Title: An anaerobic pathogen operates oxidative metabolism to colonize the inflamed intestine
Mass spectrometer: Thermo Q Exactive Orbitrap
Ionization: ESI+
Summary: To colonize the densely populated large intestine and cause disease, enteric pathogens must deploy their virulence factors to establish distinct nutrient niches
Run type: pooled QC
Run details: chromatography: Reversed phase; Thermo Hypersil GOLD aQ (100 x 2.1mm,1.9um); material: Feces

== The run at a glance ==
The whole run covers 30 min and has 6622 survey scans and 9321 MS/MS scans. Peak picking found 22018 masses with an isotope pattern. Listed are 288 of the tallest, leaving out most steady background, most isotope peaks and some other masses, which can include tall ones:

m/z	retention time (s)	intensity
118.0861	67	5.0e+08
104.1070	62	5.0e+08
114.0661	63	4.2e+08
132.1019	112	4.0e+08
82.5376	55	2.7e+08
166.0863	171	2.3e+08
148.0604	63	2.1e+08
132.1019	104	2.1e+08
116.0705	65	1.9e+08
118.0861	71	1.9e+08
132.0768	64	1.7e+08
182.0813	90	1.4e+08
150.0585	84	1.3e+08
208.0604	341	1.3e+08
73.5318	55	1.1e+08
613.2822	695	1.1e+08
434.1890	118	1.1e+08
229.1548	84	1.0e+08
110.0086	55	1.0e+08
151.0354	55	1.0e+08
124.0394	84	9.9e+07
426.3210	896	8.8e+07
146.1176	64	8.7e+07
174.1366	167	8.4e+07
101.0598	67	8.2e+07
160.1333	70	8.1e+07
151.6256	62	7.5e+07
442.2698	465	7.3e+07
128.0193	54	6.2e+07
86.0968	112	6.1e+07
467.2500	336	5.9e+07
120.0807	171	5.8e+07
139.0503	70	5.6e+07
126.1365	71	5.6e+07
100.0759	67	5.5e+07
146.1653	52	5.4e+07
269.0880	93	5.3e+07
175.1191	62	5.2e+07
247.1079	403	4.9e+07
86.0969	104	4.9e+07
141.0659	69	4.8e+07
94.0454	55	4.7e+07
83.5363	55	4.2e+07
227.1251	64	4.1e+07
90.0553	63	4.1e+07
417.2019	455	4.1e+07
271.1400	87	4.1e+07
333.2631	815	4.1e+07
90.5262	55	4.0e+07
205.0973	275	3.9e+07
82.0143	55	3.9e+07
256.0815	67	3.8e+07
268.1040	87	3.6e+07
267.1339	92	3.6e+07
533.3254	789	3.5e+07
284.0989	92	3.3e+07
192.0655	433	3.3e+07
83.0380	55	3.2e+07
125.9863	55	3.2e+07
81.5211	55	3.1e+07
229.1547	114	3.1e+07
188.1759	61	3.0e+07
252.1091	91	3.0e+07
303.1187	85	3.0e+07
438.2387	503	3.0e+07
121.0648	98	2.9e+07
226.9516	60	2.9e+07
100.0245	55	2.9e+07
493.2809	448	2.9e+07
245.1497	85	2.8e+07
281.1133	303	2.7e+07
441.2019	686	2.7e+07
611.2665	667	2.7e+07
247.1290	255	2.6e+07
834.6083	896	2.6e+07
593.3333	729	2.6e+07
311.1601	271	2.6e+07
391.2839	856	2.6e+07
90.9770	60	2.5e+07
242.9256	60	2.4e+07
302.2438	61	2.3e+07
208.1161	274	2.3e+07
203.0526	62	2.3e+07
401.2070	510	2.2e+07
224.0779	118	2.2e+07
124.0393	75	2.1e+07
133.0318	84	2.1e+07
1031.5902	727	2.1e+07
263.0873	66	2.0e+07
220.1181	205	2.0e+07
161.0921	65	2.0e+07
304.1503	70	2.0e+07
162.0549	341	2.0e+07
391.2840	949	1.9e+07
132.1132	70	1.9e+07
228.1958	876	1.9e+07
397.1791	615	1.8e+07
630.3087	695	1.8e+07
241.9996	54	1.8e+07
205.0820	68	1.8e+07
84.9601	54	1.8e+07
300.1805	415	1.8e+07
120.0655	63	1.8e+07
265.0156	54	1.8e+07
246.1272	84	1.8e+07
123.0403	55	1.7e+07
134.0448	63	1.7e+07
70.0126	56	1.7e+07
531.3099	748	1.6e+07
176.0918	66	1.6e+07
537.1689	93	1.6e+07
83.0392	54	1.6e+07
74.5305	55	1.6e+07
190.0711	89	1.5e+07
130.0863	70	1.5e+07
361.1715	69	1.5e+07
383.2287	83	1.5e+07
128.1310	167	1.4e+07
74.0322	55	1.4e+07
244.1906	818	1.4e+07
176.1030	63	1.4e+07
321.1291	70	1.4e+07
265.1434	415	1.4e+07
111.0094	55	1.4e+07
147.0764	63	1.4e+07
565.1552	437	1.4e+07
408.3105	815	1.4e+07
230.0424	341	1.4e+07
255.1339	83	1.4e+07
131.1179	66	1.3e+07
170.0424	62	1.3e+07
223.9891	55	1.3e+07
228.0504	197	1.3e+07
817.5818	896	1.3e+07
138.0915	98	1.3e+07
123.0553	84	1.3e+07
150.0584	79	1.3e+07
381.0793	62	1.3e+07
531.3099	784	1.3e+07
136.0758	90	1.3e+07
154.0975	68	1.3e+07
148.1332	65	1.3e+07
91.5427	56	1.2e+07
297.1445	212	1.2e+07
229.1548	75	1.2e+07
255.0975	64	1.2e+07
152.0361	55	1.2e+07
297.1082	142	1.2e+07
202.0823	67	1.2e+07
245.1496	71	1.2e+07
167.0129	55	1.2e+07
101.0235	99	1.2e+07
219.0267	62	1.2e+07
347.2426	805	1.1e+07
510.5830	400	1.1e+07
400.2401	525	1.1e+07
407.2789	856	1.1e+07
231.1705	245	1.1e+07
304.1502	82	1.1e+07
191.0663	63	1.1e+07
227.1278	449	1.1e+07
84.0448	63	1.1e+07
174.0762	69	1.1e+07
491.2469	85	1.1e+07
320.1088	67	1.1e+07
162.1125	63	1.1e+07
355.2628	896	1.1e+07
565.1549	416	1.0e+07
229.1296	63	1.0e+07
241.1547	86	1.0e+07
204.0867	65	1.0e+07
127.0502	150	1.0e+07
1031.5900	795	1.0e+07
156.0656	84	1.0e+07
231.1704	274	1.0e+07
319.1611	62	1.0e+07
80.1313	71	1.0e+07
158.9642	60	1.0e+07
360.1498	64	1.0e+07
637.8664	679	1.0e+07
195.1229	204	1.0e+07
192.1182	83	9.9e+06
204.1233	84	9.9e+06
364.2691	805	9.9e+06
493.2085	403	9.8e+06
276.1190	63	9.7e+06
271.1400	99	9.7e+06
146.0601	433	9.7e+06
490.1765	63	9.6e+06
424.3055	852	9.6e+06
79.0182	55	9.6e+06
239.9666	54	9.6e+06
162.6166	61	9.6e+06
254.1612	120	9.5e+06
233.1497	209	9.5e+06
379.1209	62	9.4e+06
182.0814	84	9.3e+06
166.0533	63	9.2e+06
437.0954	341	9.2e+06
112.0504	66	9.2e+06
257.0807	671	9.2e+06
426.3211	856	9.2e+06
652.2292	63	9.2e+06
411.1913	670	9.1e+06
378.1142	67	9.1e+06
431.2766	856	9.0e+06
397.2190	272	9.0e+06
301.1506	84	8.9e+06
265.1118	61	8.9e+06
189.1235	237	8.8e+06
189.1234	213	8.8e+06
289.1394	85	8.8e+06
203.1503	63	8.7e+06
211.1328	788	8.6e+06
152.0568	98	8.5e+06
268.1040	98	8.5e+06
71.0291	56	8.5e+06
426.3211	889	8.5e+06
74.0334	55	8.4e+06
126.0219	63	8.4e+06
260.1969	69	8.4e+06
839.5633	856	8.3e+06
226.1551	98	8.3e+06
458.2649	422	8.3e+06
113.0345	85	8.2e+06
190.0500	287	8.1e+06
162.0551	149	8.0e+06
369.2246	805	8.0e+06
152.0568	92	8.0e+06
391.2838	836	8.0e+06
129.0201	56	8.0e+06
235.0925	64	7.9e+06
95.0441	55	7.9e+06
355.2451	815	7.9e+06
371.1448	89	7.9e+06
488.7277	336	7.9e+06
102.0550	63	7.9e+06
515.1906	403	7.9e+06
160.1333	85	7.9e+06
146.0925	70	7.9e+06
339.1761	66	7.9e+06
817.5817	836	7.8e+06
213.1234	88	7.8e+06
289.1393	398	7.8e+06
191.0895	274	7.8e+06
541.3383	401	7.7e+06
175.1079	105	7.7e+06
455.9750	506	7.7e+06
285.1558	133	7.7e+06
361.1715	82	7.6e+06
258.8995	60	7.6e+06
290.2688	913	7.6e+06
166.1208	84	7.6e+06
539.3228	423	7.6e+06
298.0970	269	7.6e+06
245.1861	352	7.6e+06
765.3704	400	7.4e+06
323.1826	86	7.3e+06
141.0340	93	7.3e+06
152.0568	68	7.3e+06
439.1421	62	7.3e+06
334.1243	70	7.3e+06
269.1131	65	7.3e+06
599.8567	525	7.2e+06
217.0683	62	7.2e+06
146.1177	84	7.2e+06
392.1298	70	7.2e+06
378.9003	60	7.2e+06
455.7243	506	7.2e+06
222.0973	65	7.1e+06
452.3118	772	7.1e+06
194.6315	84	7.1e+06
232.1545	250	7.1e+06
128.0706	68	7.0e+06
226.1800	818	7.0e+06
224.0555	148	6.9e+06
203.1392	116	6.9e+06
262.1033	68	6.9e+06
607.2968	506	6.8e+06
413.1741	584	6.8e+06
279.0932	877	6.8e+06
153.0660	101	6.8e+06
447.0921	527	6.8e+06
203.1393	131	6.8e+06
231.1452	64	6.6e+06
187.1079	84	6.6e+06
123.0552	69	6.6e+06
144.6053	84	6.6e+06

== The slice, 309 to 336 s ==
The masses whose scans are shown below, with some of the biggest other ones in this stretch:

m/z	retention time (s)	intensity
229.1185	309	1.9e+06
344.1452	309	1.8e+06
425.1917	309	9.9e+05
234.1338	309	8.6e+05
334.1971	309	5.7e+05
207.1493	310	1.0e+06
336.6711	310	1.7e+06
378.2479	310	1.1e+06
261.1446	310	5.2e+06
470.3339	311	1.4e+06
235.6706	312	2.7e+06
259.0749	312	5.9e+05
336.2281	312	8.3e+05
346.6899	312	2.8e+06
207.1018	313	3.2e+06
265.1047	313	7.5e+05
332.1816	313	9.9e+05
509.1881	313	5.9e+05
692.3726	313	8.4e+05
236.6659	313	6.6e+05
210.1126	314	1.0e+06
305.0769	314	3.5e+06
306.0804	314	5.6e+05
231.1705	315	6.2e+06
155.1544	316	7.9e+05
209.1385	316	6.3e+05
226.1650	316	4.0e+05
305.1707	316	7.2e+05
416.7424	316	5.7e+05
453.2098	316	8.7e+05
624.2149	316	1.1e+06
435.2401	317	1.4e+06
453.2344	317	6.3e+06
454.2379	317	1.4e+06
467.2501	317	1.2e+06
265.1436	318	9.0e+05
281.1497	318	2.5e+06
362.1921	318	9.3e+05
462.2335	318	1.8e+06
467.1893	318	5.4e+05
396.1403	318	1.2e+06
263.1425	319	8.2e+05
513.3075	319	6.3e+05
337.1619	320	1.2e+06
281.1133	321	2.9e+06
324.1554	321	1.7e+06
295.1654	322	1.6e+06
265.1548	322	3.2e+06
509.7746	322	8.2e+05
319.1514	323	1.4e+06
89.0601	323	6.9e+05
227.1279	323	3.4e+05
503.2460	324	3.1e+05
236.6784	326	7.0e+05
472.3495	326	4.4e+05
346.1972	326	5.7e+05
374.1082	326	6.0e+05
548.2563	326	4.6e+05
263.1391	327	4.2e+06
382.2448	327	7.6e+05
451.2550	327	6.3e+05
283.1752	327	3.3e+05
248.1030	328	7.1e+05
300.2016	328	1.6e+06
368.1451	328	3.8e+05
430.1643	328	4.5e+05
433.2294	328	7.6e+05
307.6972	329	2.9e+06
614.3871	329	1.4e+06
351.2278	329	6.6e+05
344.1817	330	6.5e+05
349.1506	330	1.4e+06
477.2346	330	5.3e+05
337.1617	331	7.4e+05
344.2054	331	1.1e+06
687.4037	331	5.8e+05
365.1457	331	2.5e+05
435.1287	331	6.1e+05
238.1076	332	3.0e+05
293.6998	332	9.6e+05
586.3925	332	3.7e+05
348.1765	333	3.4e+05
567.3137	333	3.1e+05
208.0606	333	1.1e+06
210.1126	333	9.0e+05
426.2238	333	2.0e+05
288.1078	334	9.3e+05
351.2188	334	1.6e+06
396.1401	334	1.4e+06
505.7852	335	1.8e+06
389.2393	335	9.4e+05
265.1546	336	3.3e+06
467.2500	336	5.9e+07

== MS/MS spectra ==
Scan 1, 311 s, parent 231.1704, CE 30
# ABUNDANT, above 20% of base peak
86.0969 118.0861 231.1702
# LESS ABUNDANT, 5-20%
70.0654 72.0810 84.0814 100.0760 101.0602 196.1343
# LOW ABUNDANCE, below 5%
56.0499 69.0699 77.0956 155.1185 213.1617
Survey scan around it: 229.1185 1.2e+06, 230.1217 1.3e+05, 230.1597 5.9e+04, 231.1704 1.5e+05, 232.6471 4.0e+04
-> Likely formula C11H22N2O3 ([M+H]+, ion C11H23N2O3+). Class: Carboxylic acids and derivatives.
Peak assignments:
- 69.0699 C5H9+ (C6H14N2O3 lost)
- 70.0654 C4H8N+ (C7H15NO3 lost)
- 72.0810 C4H10N+ (C7H13NO3 lost)
- 84.0814 C5H10N+ (C6H13NO3 lost)
- 86.0969 C5H12N+ (C6H11NO3 lost)
- 100.0760 C5H10NO+ (C6H13NO2 lost)
- 101.0602 C5H9O2+ (C6H14N2O lost)
- 118.0861 C5H12NO2+ (C6H11NO lost)
- 196.1343 C11H18NO2+ (H2O + NH3 lost)
- 231.1702 C11H23N2O3+ precursor

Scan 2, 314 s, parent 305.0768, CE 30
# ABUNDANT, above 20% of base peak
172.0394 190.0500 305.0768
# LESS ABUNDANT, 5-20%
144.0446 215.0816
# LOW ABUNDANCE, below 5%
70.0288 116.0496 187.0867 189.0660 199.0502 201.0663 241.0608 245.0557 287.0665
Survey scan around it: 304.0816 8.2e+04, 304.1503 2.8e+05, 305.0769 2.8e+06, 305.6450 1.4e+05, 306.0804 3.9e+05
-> Tentatively 2-(2-oxo-1,2-dihydroquinoline-4-carboxamido)succinic acid, O=C(O)CC(NC(=O)c1cc(O)nc2ccccc12)C(=O)O or a related isomer (C14H12N2O6, [M+H]+). Class: Carboxylic acids and derivatives.
Structure candidates for C14H12N2O6 [M+H]+, most likely first:
- 2-(2-oxo-1,2-dihydroquinoline-4-carboxamido)succinic acid, O=C(O)CC(NC(=O)c1cc(O)nc2ccccc12)C(=O)O: 30%
- not listed: 70%
Peak assignments:
- 116.0496 C8H6N+ (C6H7NO6 lost)
- 144.0446 C9H6NO+ (C5H7NO5 lost)
- 172.0394 C10H6NO2+ (C4H7NO4 lost)
- 187.0867 C11H11N2O+ (C3H2O5 lost)
- 189.0660 C10H9N2O2+ (C4H4O4 lost)
- 190.0500 C10H8NO3+ (C4H5NO3 lost)
- 199.0502 C11H7N2O2+ (C3H6O4 lost)
- 201.0663 C11H9N2O2+ (C3H4O4 lost)
- 215.0816 C12H11N2O2+ (C2H2O4 lost)
- 241.0608 C13H9N2O3+ (CH2O2 + H2O lost)
- 245.0557 C12H9N2O4+ (C2H4O2 lost)
- 287.0665 C14H11N2O5+ (H2O lost)
- 305.0768 C14H13N2O6+ precursor

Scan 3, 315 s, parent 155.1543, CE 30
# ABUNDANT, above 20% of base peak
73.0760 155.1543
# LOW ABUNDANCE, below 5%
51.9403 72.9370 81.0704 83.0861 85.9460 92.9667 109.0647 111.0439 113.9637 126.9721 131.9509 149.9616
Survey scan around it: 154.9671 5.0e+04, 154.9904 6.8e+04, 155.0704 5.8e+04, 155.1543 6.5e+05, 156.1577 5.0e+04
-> Best ion formula, uncertain: C9H19N2+.
Peak assignments:
- 73.0760 C3H9N2+ (C6H10 lost)
- 81.0704 C6H9+ (C3H10N2 lost)
- 83.0861 C6H11+ (C3H8N2 lost)
- 155.1543 C9H19N2+ precursor

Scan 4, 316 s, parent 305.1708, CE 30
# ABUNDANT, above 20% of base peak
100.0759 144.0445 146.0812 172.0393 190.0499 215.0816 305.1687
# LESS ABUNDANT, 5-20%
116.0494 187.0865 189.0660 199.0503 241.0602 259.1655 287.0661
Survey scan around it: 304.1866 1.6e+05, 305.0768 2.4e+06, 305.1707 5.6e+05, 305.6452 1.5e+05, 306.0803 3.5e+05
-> Best ion formula, uncertain: C13H25N2O6+. A better scan would help confirm this. The spectrum may be mixed.

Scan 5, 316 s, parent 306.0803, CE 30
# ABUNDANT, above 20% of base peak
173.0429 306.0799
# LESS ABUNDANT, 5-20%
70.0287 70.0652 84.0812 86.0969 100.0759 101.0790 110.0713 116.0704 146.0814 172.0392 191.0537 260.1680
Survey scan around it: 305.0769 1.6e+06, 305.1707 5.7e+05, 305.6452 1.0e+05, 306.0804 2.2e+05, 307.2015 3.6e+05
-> Ion formula C14H13N2O6+; adduct and structure open. What was isolated is the M+1 isotope of that ion. The spectrum may be mixed.

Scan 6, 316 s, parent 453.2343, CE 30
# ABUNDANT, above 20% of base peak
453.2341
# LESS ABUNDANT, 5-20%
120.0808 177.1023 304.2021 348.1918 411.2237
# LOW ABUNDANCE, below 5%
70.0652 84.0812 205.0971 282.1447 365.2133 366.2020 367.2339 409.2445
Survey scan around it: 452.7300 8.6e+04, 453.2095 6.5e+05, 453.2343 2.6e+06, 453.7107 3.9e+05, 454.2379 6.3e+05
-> Best ion formula, uncertain: C21H33N4O7+.
Peak assignments:
- 70.0652 C4H8N+
- 84.0812 C5H10N+
- 120.0808 C8H10N+
- 177.1023 C10H13N2O+
- 205.0971 C11H13N2O2+
- 282.1447 C13H20N3O4+ (C8H13NO3 lost)
- 304.2021 C17H26N3O2+ (C4H7NO5 lost)
- 348.1918 C18H26N3O4+ (C3H7NO3 lost)
- 366.2020 C18H28N3O5+ (C3H5NO2 lost)
- 367.2339 C18H31N4O4+ (C3H2O3 lost)
- 409.2445 C20H33N4O5+ (CO2 lost)
- 411.2237 C19H31N4O6+ (C2H2O lost)
- 453.2341 C21H33N4O7+ precursor

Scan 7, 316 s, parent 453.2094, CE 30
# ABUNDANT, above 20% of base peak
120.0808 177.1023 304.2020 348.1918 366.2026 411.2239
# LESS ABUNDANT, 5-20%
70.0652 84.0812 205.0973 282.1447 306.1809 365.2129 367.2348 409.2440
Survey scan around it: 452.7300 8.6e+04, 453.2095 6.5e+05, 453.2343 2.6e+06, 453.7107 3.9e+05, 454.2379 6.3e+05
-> Low-mass fragments fit 120.0808 C8H10N+, 84.0812 C5H10N+, 70.0652 C4H8N+. Commonly read as 120.0808 (phenylalanine immonium), though other structures fit. The spectrum may be mixed.

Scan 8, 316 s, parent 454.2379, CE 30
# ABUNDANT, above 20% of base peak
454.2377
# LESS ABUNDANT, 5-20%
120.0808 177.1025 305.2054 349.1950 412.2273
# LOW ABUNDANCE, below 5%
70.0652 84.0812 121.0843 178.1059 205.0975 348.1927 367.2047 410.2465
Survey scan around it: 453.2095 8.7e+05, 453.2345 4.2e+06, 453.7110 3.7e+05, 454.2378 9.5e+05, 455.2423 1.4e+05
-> Best ion formula, uncertain: C21H33N4O7+. What was isolated is the M+1 isotope of that ion.

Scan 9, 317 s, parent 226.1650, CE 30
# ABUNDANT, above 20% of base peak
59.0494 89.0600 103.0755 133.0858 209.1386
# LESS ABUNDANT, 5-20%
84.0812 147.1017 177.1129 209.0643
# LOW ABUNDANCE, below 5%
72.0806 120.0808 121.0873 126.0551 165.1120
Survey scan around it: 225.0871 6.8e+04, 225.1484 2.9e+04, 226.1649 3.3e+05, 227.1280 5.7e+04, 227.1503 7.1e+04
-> [M+NH4]+ of C9H20O5; best candidate, uncertain: COCCOCCOCCOCCO. Class: Organooxygen compounds.
Structure candidates for C9H20O5 [M+NH4]+, most likely first:
- COCCOCCOCCOCCO: 68%
- not listed: 32%
Peak assignments:
- 59.0494 C3H7O+
- 89.0600 C4H9O2+
- 103.0755 C5H11O2+
- 133.0858 C6H13O3+
- 147.1017 C7H15O3+
- 177.1129 C8H17O4+
- 209.1386 C9H21O5+ (NH3 lost)

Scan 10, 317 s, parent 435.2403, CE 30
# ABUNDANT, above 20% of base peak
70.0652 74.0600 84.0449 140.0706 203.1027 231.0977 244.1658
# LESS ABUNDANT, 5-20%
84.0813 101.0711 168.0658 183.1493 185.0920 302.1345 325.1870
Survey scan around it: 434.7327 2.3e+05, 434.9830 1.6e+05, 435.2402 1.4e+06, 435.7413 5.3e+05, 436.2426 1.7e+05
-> Low-mass fragments fit 168.0658 C8H10NO3+, 140.0706 C7H10NO2+, 101.0711 C4H9N2O+, 84.0813 C5H10N+, 84.0449 C4H6NO+, 74.0600 C3H8NO+, 70.0652 C4H8N+. Commonly read as 84.0449 (glutamate or glutamine fragment), 70.0652 (proline immonium), though other structures fit.

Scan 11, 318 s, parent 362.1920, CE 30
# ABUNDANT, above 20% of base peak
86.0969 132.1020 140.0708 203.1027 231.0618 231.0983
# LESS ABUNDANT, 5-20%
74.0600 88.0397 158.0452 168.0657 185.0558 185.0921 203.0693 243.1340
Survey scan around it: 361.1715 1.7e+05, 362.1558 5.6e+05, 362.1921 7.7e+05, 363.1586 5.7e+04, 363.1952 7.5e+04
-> Likely formula C15H27N3O7 ([M+H]+, ion C15H28N3O7+). Class: Polypeptides.
Structure candidates for C15H27N3O7 [M+H]+, most likely first:
- Thr-Glu-Leu, CC(C)CC(NC(=O)C(CCC(=O)O)NC(=O)C(N)C(C)O)C(=O)O: 25%
- Thr-Glu-Ile, CCC(C)C(NC(=O)C(CCC(=O)O)NC(=O)C(N)C(C)O)C(=O)O: 9%
- not listed: 66%
Peak assignments:
- 74.0600 C3H8NO+
- 86.0969 C5H12N+
- 88.0397 C3H6NO2+
- 132.1020 C6H14NO2+
- 140.0708 C7H10NO2+
- 158.0452 C6H8NO4+
- 168.0657 C8H10NO3+ (C7H18N2O4 lost)
- 185.0558 C7H9N2O4+ (C8H19NO3 lost)
- 185.0921 C8H13N2O3+ (C7H15NO4 lost)
- 203.1027 C8H15N2O4+ (C7H13NO3 lost)
- 231.0618 C8H11N2O6+ (C7H17NO lost)
- 231.0983 C9H15N2O5+ (C6H13NO2 lost)
- 243.1340 C11H19N2O4+ (C4H9NO3 lost)

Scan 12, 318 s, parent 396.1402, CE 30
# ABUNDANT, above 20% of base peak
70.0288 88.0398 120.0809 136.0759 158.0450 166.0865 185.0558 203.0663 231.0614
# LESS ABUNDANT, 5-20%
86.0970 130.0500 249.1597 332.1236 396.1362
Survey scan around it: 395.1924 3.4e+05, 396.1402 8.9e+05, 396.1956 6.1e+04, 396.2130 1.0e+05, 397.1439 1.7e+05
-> Likely formula C17H21N3O8 ([M+H]+, ion C17H22N3O8+).
Structure candidates for C17H21N3O8 [M+H]+, most likely first:
- NC(CC(=O)NC(CC(=O)O)C(=O)NC(Cc1ccccc1)C(=O)O)C(=O)O: 20%
- Asp-Asp-Phe, NC(CC(=O)O)C(=O)NC(CC(=O)O)C(=O)NC(Cc1ccccc1)C(=O)O: 16%
- not listed: 64%
Peak assignments:
- 70.0288 C3H4NO+
- 86.0970 C5H12N+
- 88.0398 C3H6NO2+
- 120.0809 C8H10N+
- 130.0500 C5H8NO3+
- 136.0759 C8H10NO+
- 158.0450 C6H8NO4+
- 166.0865 C9H12NO2+
- 185.0558 C7H9N2O4+
- 203.0663 C7H11N2O5+ (C10H11NO3 lost)
- 231.0614 C8H11N2O6+ (C9H11NO2 lost)
- 249.1597 C14H21N2O2+ (C3HNO6 lost)
- 332.1236 C16H18N3O5+ (CH2O2 + H2O lost)
- 396.1362 C17H22N3O8+ precursor

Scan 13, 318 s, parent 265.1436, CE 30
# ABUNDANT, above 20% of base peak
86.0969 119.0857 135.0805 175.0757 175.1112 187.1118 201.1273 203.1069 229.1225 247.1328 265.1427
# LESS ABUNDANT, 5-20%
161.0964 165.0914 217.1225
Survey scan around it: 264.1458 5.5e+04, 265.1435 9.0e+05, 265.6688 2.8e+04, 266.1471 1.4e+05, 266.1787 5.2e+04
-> Mass differences fit H2O to 247.1328, 2 H2O to 229.1225, CH2O2 + H2O to 201.1273, C6H10O4 to 119.0857. Low-mass fragments fit 165.0914 C10H13O2+, 135.0805 C9H11O+, 119.0857 C9H11+, 86.0969 C5H12N+. Commonly read as 86.0969 (leucine or isoleucine immonium), though other structures fit.

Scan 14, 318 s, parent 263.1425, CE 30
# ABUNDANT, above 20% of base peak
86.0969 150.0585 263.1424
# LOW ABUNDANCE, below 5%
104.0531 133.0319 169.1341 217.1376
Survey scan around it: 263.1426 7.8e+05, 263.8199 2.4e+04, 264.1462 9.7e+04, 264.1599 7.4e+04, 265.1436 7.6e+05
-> Likely formula C11H22N2O3S ([M+H]+, ion C11H23N2O3S+). Class: Carboxylic acids and derivatives.
Structure candidates for C11H22N2O3S [M+H]+, most likely first:
- Leu-met, CSCCC(NC(=O)C(N)CC(C)C)C(=O)O: 17%
- H-Ile-Met-OH, CCC(C)C(N)C(=O)NC(CCSC)C(=O)O: 7%
- not listed: 76%
Peak assignments:
- 86.0969 C5H12N+ (C6H11NO3S lost)
- 150.0585 C5H12NO2S+ (C6H11NO lost)
- 263.1424 C11H23N2O3S+ precursor

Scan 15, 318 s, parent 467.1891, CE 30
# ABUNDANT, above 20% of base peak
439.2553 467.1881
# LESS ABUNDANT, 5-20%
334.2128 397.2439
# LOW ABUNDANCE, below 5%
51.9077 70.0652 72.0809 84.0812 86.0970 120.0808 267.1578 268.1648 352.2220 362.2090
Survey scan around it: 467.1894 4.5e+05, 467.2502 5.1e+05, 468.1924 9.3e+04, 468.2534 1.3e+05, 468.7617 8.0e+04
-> Low-mass fragments fit 120.0808 C8H10N+, 86.0970 C5H12N+, 84.0812 C5H10N+, 72.0809 C4H10N+, 70.0652 C4H8N+. The spectrum may be mixed.

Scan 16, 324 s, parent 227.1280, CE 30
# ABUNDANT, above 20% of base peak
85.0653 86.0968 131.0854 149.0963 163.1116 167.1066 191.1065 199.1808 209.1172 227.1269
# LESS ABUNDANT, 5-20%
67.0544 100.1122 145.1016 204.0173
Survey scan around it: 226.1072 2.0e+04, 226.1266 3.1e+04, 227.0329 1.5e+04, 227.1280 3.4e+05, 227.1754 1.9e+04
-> Mass differences fit H2O to 209.1172, 2 H2O to 191.1065, C2H4O2 to 167.1066, CH2O2 + H2O to 163.1116. Low-mass fragments fit 163.1116 C11H15O+, 149.0963 C10H13O+, 86.0968 C5H12N+, 85.0653 C5H9O+, 67.0544 C5H7+. Commonly read as 86.0968 (leucine or isoleucine immonium), though other structures fit.

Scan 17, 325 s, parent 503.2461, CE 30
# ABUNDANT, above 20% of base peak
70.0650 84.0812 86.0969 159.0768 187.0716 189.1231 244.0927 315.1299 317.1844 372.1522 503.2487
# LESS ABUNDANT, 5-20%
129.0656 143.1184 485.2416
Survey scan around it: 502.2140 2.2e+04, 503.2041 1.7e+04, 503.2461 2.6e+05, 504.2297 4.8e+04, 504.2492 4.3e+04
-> Likely formula C20H34N6O9 ([M+H]+, ion C20H35N6O9+).
Peak assignments:
- 70.0650 C4H8N+
- 84.0812 C5H10N+
- 86.0969 C5H12N+
- 129.0656 C5H9N2O2+
- 143.1184 C7H15N2O+
- 159.0768 C6H11N2O3+
- 187.0716 C7H11N2O4+
- 189.1231 C8H17N2O3+
- 244.0927 C9H14N3O5+
- 315.1299 C12H19N4O6+ (C8H16N2O3 lost)
- 372.1522 C14H22N5O7+ (C6H13NO2 lost)
- 503.2487 C20H35N6O9+ precursor

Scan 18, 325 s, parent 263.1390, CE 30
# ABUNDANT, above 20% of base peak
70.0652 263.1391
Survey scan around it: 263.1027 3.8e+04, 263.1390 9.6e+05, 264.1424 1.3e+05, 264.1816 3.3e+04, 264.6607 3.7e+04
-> Likely formula C14H18N2O3 ([M+H]+, ion C14H19N2O3+).
Structure candidates for C14H18N2O3 [M+H]+, most likely first:
- Prolylyphenylalanine, O=C(O)C(Cc1ccccc1)NC(=O)C1CCCN1: 47%
- not listed: 53%
Peak assignments:
- 70.0652 C4H8N+ (C10H11NO3 lost)
- 263.1391 C14H19N2O3+ precursor

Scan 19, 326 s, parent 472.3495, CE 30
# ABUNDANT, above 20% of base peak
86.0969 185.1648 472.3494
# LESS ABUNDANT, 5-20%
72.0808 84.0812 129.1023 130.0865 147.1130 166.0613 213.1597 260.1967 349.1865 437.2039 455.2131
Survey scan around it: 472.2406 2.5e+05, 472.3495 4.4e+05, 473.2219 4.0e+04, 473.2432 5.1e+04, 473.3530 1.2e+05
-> Likely formula C23H45N5O5 ([M+H]+, ion C23H46N5O5+). Class: Polypeptides.
Peak assignments:
- 72.0808 C4H10N+
- 84.0812 C5H10N+
- 86.0969 C5H12N+
- 129.1023 C6H13N2O+
- 130.0865 C6H12NO2+
- 147.1130 C6H15N2O2+
- 166.0613 C7H8N3O2+
- 185.1648 C10H21N2O+
- 213.1597 C11H21N2O2+
- 260.1967 C12H26N3O3+
- 472.3494 C23H46N5O5+ precursor

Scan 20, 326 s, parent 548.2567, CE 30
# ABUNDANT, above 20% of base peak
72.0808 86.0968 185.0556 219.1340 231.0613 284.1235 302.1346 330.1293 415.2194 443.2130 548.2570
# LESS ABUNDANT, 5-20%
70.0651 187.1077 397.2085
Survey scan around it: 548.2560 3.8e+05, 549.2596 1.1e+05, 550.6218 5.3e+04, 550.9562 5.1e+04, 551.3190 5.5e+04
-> Low-mass fragments fit 86.0968 C5H12N+, 72.0808 C4H10N+, 70.0651 C4H8N+. Commonly read as 86.0968 (leucine or isoleucine immonium), 70.0651 (proline immonium), though other structures fit.

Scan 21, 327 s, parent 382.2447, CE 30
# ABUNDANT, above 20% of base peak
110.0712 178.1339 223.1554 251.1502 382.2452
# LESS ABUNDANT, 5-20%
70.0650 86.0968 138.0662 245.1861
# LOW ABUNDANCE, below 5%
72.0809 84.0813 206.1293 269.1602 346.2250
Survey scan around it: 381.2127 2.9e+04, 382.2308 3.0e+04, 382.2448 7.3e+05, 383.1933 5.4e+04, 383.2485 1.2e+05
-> Likely formula C18H31N5O4 ([M+H]+, ion C18H32N5O4+). Class: Polypeptides.
Structure candidates for C18H31N5O4 [M+H]+, most likely first:
- CC(C)CC(NC(=O)C(CC(C)C)NC(=O)C(N)Cc1cnc[nH]1)C(=O)O: 16%
- CCC(C)C(NC(=O)C(CC(C)C)NC(=O)C(N)Cc1cnc[nH]1)C(=O)O: 8%
- CCC(C)C(NC(=O)C(NC(=O)C(N)Cc1cnc[nH]1)C(C)CC)C(=O)O: 8%
- CCC(C)C(NC(=O)C(N)Cc1cnc[nH]1)C(=O)NC(CC(C)C)C(=O)O: 6%
- not listed: 62%
Peak assignments:
- 70.0650 C4H8N+
- 84.0813 C5H10N+
- 86.0968 C5H12N+
- 110.0712 C5H8N3+
- 138.0662 C6H8N3O+
- 178.1339 C10H16N3+
- 223.1554 C11H19N4O+ (C7H13NO3 lost)
- 245.1861 C12H25N2O3+ (C6H7N3O lost)
- 251.1502 C12H19N4O2+ (C6H13NO2 lost)
- 382.2452 C18H32N5O4+ precursor

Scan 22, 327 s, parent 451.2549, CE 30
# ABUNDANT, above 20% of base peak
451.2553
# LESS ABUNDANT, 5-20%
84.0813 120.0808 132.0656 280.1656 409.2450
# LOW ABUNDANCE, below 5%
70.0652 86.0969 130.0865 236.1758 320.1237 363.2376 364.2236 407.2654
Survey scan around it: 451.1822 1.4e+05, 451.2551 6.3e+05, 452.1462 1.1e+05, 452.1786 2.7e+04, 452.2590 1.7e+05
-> Best ion formula, uncertain: C22H35N4O6+.
Peak assignments:
- 70.0652 C4H8N+
- 84.0813 C5H10N+
- 86.0969 C5H12N+
- 120.0808 C8H10N+
- 130.0865 C6H12NO2+
- 132.0656 C5H10NO3+
- 236.1758 C13H22N3O+
- 280.1656 C14H22N3O3+ (C8H13NO3 lost)
- 320.1237 C15H18N3O5+ (C7H17NO lost)
- 364.2236 C19H30N3O4+ (C3H5NO2 lost)
- 407.2654 C21H35N4O4+ (CO2 lost)
- 409.2450 C20H33N4O5+ (C2H2O lost)
- 451.2553 C22H35N4O6+ precursor

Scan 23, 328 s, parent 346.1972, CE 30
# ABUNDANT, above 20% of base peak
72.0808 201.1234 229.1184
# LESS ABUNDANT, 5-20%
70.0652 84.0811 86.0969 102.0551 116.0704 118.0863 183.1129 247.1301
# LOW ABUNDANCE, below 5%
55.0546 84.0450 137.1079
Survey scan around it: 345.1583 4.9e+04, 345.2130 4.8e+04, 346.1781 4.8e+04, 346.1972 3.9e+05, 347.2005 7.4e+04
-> Likely formula C15H27N3O6 ([M+H]+, ion C15H28N3O6+).
Structure candidates for C15H27N3O6 [M+H]+, most likely first:
- Val-Glu-Val, CC(C)C(N)C(=O)NC(CCC(=O)O)C(=O)NC(C(=O)O)C(C)C: 28%
- Glu-Val-Val, CC(C)C(NC(=O)C(NC(=O)C(N)CCC(=O)O)C(C)C)C(=O)O: 10%
- not listed: 62%
Peak assignments:
- 70.0652 C4H8N+
- 72.0808 C4H10N+
- 84.0811 C5H10N+
- 86.0969 C5H12N+
- 102.0551 C4H8NO2+
- 116.0704 C5H10NO2+
- 118.0863 C5H12NO2+
- 183.1129 C9H15N2O2+ (C6H13NO4 lost)
- 201.1234 C9H17N2O3+ (C6H11NO3 lost)
- 229.1184 C10H17N2O4+ (C5H11NO2 lost)

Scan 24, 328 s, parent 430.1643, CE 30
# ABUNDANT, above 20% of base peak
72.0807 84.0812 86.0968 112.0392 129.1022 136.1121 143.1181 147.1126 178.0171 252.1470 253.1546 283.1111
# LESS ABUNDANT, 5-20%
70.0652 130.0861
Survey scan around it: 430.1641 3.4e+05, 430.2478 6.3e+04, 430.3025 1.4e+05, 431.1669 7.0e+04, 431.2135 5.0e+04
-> Low-mass fragments fit 147.1126 C6H15N2O2+, 143.1181 C7H15N2O+, 136.1121 C9H14N+, 130.0861 C6H12NO2+, 129.1022 C6H13N2O+, 112.0392 C5H6NO2+, 86.0968 C5H12N+, 84.0812 C5H10N+, 72.0807 C4H10N+, 70.0652 C4H8N+. Commonly read as 86.0968 (leucine or isoleucine immonium), 84.0812 (lysine or pipecolate immonium), 70.0652 (proline immonium), though other structures fit. Candidate ion formulas, none certain: C18H28N3O7S+, score 0.48.

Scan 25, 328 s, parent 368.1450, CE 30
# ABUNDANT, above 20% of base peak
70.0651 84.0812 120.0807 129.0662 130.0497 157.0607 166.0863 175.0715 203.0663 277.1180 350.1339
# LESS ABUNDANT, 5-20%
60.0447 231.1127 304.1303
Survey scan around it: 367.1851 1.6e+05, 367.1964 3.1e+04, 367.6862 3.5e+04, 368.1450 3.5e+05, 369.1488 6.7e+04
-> Tentatively Ser-Asp-Phe, NC(CO)C(=O)NC(CC(=O)O)C(=O)NC(Cc1ccccc1)C(=O)O or a related isomer (C16H21N3O7, [M+H]+).
Peak assignments:
- 60.0447 C2H6NO+
- 70.0651 C4H8N+
- 84.0812 C5H10N+
- 120.0807 C8H10N+
- 129.0662 C5H9N2O2+
- 130.0497 C5H8NO3+
- 157.0607 C6H9N2O3+
- 166.0863 C9H12NO2+
- 175.0715 C6H11N2O4+ (C10H11NO3 lost)
- 203.0663 C7H11N2O5+ (C9H11NO2 lost)
- 231.1127 C13H15N2O2+ (C3H7NO5 lost)
- 277.1180 C14H17N2O4+ (C2H5NO3 lost)
- 304.1303 C15H18N3O4+ (CH2O2 + H2O lost)
- 350.1339 C16H20N3O6+ (H2O lost)

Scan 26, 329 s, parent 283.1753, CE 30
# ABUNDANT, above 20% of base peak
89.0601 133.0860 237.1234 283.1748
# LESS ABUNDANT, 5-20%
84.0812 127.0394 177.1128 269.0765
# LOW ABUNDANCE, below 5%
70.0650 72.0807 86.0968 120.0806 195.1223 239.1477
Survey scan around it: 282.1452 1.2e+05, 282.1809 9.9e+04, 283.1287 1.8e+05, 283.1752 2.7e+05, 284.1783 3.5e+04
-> [M+H]+ of C12H26O7, probably Hexaethylene glycol, OCCOCCOCCOCCOCCOCCO. Class: Organooxygen compounds.
Structure candidates for C12H26O7 [M+H]+, most likely first:
- Hexaethylene glycol, OCCOCCOCCOCCOCCOCCO: 80%
- not listed: 20%
Peak assignments:
- 89.0601 C4H9O2+ from *CCOCCO
- 127.0394 C6H7O3+
- 133.0860 C6H13O3+ from *CCOCCOCCO
- 177.1128 C8H17O4+ from *CCOCCOCCOCCO
- 283.1748 C12H27O7+ precursor

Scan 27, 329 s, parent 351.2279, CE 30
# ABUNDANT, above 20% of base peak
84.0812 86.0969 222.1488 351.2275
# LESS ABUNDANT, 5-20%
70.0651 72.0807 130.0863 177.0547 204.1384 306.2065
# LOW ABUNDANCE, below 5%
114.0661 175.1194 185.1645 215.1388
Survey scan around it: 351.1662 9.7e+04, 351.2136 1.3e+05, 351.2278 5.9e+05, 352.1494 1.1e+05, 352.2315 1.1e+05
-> Likely formula C19H30N2O4 ([M+H]+, ion C19H31N2O4+).
Peak assignments:
- 70.0651 C4H8N+
- 72.0807 C4H10N+
- 84.0812 C5H10N+
- 86.0969 C5H12N+
- 130.0863 C6H12NO2+
- 177.0547 C10H9O3+ (C9H22N2O lost)
- 185.1645 C10H21N2O+ (C9H10O3 lost)
- 204.1384 C13H18NO+ (C6H13NO3 lost)
- 215.1388 C10H19N2O3+ (C9H12O lost)
- 222.1488 C13H20NO2+ (C6H11NO2 lost)
- 306.2065 C18H28NO3+ (CH3NO lost)
- 351.2275 C19H31N2O4+ precursor

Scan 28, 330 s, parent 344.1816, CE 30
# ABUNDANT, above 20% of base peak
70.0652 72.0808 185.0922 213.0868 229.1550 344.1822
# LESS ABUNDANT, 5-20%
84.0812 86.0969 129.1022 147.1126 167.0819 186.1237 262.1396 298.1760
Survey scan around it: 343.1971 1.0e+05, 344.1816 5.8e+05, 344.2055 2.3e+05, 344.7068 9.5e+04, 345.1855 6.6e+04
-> Tentatively Asp-Pro-Ile, CCC(C)C(NC(=O)C1CCCN1C(=O)C(N)CC(=O)O)C(=O)O or a related isomer (C15H25N3O6, [M+H]+).
Structure candidates for C15H25N3O6 [M+H]+, most likely first:
- Asp-Pro-Ile, CCC(C)C(NC(=O)C1CCCN1C(=O)C(N)CC(=O)O)C(=O)O: 25%
- Asp-Pro-Leu, CC(C)CC(NC(=O)C1CCCN1C(=O)C(N)CC(=O)O)C(=O)O: 5%
- Asp-Ile-Pro, CCC(C)C(NC(=O)C(N)CC(=O)O)C(=O)N1CCCC1C(=O)O: 4%
- Pro-Asp-Ile, CCC(C)C(NC(=O)C(CC(=O)O)NC(=O)C1CCCN1)C(=O)O: 3%
- not listed: 63%
Peak assignments:
- 70.0652 C4H8N+
- 72.0808 C4H10N+
- 84.0812 C5H10N+
- 86.0969 C5H12N+
- 129.1022 C6H13N2O+
- 147.1126 C6H15N2O2+ (C9H11NO4 lost)
- 167.0819 C8H11N2O2+ (C7H15NO4 lost)
- 185.0922 C8H13N2O3+ (C7H13NO3 lost)
- 186.1237 C8H16N3O2+ (C7H10O4 lost)
- 213.0868 C9H13N2O4+ (C6H13NO2 lost)
- 229.1550 C11H21N2O3+ (C4H5NO3 lost)
- 262.1396 C10H20N3O5+ (C5H6O lost)
- 298.1760 C14H24N3O4+ (CH2O2 lost)
- 344.1822 C15H26N3O6+ precursor

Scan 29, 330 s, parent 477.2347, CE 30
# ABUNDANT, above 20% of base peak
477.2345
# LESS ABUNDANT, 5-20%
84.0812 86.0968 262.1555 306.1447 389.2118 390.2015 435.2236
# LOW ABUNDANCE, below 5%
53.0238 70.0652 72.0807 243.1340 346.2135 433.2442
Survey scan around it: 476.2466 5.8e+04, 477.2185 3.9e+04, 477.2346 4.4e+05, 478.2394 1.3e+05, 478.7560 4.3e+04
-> Mass differences fit C2H2O to 435.2236, CO2 to 433.2442. Low-mass fragments fit 86.0968 C5H12N+, 84.0812 C5H10N+, 72.0807 C4H10N+, 70.0652 C4H8N+. Commonly read as 86.0968 (leucine or isoleucine immonium), 84.0812 (lysine or pipecolate immonium), 70.0652 (proline immonium), though other structures fit. Candidate ion formulas, none certain: C23H33N4O7+, score 0.44.

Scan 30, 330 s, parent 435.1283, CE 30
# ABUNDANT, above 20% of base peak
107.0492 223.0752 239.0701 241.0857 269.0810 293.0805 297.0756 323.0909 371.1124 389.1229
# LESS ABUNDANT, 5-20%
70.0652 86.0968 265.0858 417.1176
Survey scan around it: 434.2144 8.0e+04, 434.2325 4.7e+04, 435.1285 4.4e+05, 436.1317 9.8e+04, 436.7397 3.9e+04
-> Mass differences fit H2O to 417.1176, CH2O2 to 389.1229, CH2O2 + H2O to 371.1124. Low-mass fragments fit 107.0492 C7H7O+, 86.0968 C5H12N+, 70.0652 C4H8N+. Commonly read as 86.0968 (leucine or isoleucine immonium), 70.0652 (proline immonium), though other structures fit.

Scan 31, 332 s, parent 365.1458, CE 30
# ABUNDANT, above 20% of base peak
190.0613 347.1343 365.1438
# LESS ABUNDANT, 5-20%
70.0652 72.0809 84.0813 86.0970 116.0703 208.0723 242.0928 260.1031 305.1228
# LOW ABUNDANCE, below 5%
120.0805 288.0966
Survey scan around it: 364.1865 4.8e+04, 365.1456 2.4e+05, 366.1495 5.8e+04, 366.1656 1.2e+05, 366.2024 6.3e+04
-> Best ion formula, uncertain: C16H21N4O6+.
Peak assignments:
- 70.0652 C4H8N+
- 72.0809 C4H10N+
- 84.0813 C5H10N+
- 86.0970 C5H12N+
- 116.0703 C5H10NO2+
- 120.0805 C8H10N+
- 190.0613 C9H8N3O2+ (C7H13NO4 lost)
- 208.0723 C9H10N3O3+ (C7H11NO3 lost)
- 242.0928 C13H12N3O2+ (C3H9NO4 lost)
- 260.1031 C13H14N3O3+ (C3H7NO3 lost)
- 347.1343 C16H19N4O5+ (H2O lost)
- 365.1438 C16H21N4O6+ precursor

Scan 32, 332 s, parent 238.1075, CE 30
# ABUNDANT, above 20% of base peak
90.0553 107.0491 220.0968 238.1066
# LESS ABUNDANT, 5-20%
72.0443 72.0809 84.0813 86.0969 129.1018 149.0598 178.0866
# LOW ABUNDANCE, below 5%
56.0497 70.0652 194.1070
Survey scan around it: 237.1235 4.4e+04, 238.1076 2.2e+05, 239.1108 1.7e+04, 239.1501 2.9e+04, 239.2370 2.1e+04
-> [M+H]+ of C12H15NO4; best candidate, uncertain: 3-[3-(4-hydroxyphenyl)propanoylamino]propanoic acid, O=C(O)CCNC(=O)CCc1ccc(O)cc1.
Structure candidates for C12H15NO4 [M+H]+, most likely first:
- 3-[3-(4-hydroxyphenyl)propanoylamino]propanoic acid, O=C(O)CCNC(=O)CCc1ccc(O)cc1: 52%
- 2-[3-(4-hydroxyphenyl)propanoylamino]propanoic acid, CC(NC(=O)CCc1ccc(O)cc1)C(=O)O: 4%
- not listed: 44%
Peak assignments:
- 56.0497 C3H6N+ (C9H10O4 lost)
- 70.0652 C4H8N+ (C8H8O4 lost)
- 72.0443 C3H6NO+ (C9H10O3 lost)
- 72.0809 C4H10N+ (C8H6O4 lost)
- 84.0813 C5H10N+ (C7H6O4 lost)
- 86.0969 C5H12N+ (C7H4O4 lost)
- 90.0553 C3H8NO2+ (C9H8O2 lost)
- 107.0491 C7H7O+ (C5H9NO3 lost)
- 149.0598 C9H9O2+ (C3H7NO2 lost)
- 178.0866 C10H12NO2+ (C2H4O2 lost)
- 220.0968 C12H14NO3+ (H2O lost)
- 238.1066 C12H16NO4+ precursor

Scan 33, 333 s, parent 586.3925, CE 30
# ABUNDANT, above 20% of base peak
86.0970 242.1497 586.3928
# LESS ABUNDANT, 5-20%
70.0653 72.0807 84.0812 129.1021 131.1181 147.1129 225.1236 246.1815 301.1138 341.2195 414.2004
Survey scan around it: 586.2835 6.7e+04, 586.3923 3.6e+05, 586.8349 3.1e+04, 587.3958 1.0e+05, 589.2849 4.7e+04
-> Low-mass fragments fit 147.1129 C6H15N2O2+, 131.1181 C6H15N2O+, 129.1021 C6H13N2O+, 86.0970 C5H12N+, 84.0812 C5H10N+, 72.0807 C4H10N+, 70.0653 C4H8N+. Commonly read as 86.0970 (leucine or isoleucine immonium), 84.0812 (lysine or pipecolate immonium), 70.0653 (proline immonium), though other structures fit. Candidate ion formulas, none certain: C27H52N7O7+, score 0.12.

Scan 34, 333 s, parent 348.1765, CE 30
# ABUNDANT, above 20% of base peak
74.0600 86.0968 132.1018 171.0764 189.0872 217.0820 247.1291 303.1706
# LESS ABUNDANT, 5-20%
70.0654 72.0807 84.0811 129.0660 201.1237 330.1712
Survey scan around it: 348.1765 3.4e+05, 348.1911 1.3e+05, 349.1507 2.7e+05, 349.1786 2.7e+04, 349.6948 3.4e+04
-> Tentatively Thr-Asp-Ile, CCC(C)C(NC(=O)C(CC(=O)O)NC(=O)C(N)C(C)O)C(=O)O or a related isomer (C14H25N3O7, [M+H]+). Class: Polypeptides.
Structure candidates for C14H25N3O7 [M+H]+, most likely first:
- Thr-Asp-Ile, CCC(C)C(NC(=O)C(CC(=O)O)NC(=O)C(N)C(C)O)C(=O)O: 15%
- Thr-Asp-Leu, CC(C)CC(NC(=O)C(CC(=O)O)NC(=O)C(N)C(C)O)C(=O)O: 10%
- not listed: 75%
Peak assignments:
- 70.0654 C4H8N+
- 72.0807 C4H10N+
- 74.0600 C3H8NO+
- 84.0811 C5H10N+
- 86.0968 C5H12N+
- 129.0660 C5H9N2O2+
- 132.1018 C6H14NO2+
- 171.0764 C7H11N2O3+ (C7H15NO4 lost)
- 189.0872 C7H13N2O4+ (C7H13NO3 lost)
- 201.1237 C9H17N2O3+ (C5H9NO4 lost)
- 217.0820 C8H13N2O5+ (C6H13NO2 lost)
- 247.1291 C10H19N2O5+ (C4H7NO2 lost)

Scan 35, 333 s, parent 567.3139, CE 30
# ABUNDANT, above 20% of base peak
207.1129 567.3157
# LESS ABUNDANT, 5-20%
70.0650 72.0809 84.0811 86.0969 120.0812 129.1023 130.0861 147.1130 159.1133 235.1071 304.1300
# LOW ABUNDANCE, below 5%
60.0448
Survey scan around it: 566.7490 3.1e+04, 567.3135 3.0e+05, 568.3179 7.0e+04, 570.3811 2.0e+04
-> Low-mass fragments fit 159.1133 C7H15N2O2+, 147.1130 C6H15N2O2+, 130.0861 C6H12NO2+, 129.1023 C6H13N2O+, 120.0812 C8H10N+, 86.0969 C5H12N+, 84.0811 C5H10N+, 72.0809 C4H10N+, 70.0650 C4H8N+, 60.0448 C2H6NO+. Commonly read as 120.0812 (phenylalanine immonium), 86.0969 (leucine or isoleucine immonium), 84.0811 (lysine or pipecolate immonium), though other structures fit. Candidate ion formulas, none certain: C26H43N6O8+, score 0.14.

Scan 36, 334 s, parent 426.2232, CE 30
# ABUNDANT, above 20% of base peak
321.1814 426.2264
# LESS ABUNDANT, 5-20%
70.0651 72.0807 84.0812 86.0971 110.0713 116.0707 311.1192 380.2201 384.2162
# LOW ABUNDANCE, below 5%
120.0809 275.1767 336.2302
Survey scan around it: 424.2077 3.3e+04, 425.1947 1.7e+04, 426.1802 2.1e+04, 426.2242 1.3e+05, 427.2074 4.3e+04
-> Candidate ion formulas, none certain: C20H32N3O7+, score 0.66. The first would be C20H31N3O7 as [M+H]+. If C20H32N3O7+: fragments: 321.1814 C17H25N2O4+, 120.0809 C8H10N+, 116.0707 C5H10NO2+, 110.0713 C5H8N3+, 86.0971 C5H12N+, 84.0812 C5H10N+, 72.0807 C4H10N+, 70.0651 C4H8N+.

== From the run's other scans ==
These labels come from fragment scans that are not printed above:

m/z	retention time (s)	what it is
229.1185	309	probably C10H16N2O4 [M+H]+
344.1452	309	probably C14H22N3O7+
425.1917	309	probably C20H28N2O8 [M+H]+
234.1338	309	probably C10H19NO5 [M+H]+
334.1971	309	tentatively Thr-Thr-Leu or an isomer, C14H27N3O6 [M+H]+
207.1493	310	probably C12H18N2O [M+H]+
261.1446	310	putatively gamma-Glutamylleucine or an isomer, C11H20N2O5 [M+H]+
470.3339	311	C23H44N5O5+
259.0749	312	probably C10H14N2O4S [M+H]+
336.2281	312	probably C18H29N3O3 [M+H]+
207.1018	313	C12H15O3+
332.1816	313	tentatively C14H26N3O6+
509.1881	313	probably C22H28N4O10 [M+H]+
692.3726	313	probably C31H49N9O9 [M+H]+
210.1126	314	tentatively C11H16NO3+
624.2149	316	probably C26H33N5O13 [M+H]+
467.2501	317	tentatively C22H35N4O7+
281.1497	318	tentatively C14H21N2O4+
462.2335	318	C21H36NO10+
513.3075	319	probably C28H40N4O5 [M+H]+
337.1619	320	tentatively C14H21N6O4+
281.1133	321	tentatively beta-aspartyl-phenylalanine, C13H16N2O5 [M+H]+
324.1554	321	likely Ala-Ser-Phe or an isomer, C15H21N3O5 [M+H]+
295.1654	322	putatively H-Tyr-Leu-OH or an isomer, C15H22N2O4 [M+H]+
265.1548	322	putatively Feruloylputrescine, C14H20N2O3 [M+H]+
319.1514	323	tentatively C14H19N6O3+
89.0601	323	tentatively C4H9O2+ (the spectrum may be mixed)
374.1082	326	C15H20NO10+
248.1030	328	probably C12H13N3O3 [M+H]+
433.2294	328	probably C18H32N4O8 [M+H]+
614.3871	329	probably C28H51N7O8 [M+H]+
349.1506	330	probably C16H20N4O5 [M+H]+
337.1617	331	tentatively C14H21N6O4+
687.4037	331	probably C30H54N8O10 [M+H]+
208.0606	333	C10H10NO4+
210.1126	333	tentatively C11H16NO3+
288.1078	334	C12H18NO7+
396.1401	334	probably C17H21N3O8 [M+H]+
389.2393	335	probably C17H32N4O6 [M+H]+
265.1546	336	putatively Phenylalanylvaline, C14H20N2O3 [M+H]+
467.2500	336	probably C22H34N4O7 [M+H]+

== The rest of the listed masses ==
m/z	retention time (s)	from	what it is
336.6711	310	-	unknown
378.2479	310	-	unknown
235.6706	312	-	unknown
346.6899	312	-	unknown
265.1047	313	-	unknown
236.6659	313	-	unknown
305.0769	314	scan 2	tentatively 2-(2-oxo-1,2-dihydroquinoline-4-carboxamido)succinic acid or an isomer, C14H12N2O6 [M+H]+
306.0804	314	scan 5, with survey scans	probably an isotope peak of 305.0769
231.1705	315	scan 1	probably C11H22N2O3 [M+H]+
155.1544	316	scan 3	tentatively C9H19N2+
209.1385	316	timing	probably [M+H]+ of the molecule that gives 226.1650 (tentatively COCCOCCOCCOCCO), usually a lab contaminant
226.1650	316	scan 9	tentatively COCCOCCOCCOCCO, C9H20O5 [M+NH4]+, usually a lab contaminant
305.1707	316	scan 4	tentatively C13H25N2O6+ (the spectrum may be mixed)
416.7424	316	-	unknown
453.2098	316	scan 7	unknown
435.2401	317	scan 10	unknown
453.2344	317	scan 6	tentatively C21H33N4O7+
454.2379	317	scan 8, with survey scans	probably an isotope peak of 453.2344
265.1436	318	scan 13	unknown
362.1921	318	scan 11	probably C15H27N3O7 [M+H]+
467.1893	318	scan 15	unknown
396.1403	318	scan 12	probably C17H21N3O8 [M+H]+
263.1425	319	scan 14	probably C11H22N2O3S [M+H]+
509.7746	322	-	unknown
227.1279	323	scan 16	unknown
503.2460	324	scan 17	probably C20H34N6O9 [M+H]+
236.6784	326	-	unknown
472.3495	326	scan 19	probably C23H45N5O5 [M+H]+
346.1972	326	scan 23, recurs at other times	probably C15H27N3O6 [M+H]+ (perhaps background, or a peak's tail)
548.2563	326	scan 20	unknown
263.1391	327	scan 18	probably C14H18N2O3 [M+H]+
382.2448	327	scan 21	probably C18H31N5O4 [M+H]+
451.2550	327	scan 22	tentatively C22H35N4O6+
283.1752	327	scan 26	likely Hexaethylene glycol, C12H26O7 [M+H]+, usually a lab contaminant
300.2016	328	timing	probably [M+NH4]+ of the molecule that gives 283.1752 (likely Hexaethylene glycol), usually a lab contaminant
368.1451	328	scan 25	tentatively Ser-Asp-Phe or an isomer, C16H21N3O7 [M+H]+
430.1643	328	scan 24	unknown
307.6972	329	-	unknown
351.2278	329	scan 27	probably C19H30N2O4 [M+H]+
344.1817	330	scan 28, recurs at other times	tentatively Asp-Pro-Ile or an isomer, C15H25N3O6 [M+H]+ (perhaps background, or a peak's tail)
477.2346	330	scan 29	unknown
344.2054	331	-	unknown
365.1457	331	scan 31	tentatively C16H21N4O6+
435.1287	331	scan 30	unknown
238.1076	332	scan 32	tentatively 3-[3-(4-hydroxyphenyl)propanoylamino]propanoic acid, C12H15NO4 [M+H]+
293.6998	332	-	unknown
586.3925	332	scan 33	unknown
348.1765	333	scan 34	tentatively Thr-Asp-Ile or an isomer, C14H25N3O7 [M+H]+
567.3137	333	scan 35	unknown
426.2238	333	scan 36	unknown
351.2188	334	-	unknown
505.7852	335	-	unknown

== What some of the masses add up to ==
- At 316 s, 2 masses probably come from one molecule, tentatively COCCOCCOCCOCCO (C9H20O5), usually a lab contaminant: 226.1650 [M+NH4]+ and 209.1385 [M+H]+.
- At 327 s, 2 masses probably come from one molecule, likely Hexaethylene glycol (C12H26O7), usually a lab contaminant: 283.1752 [M+H]+ and 300.2016 [M+NH4]+.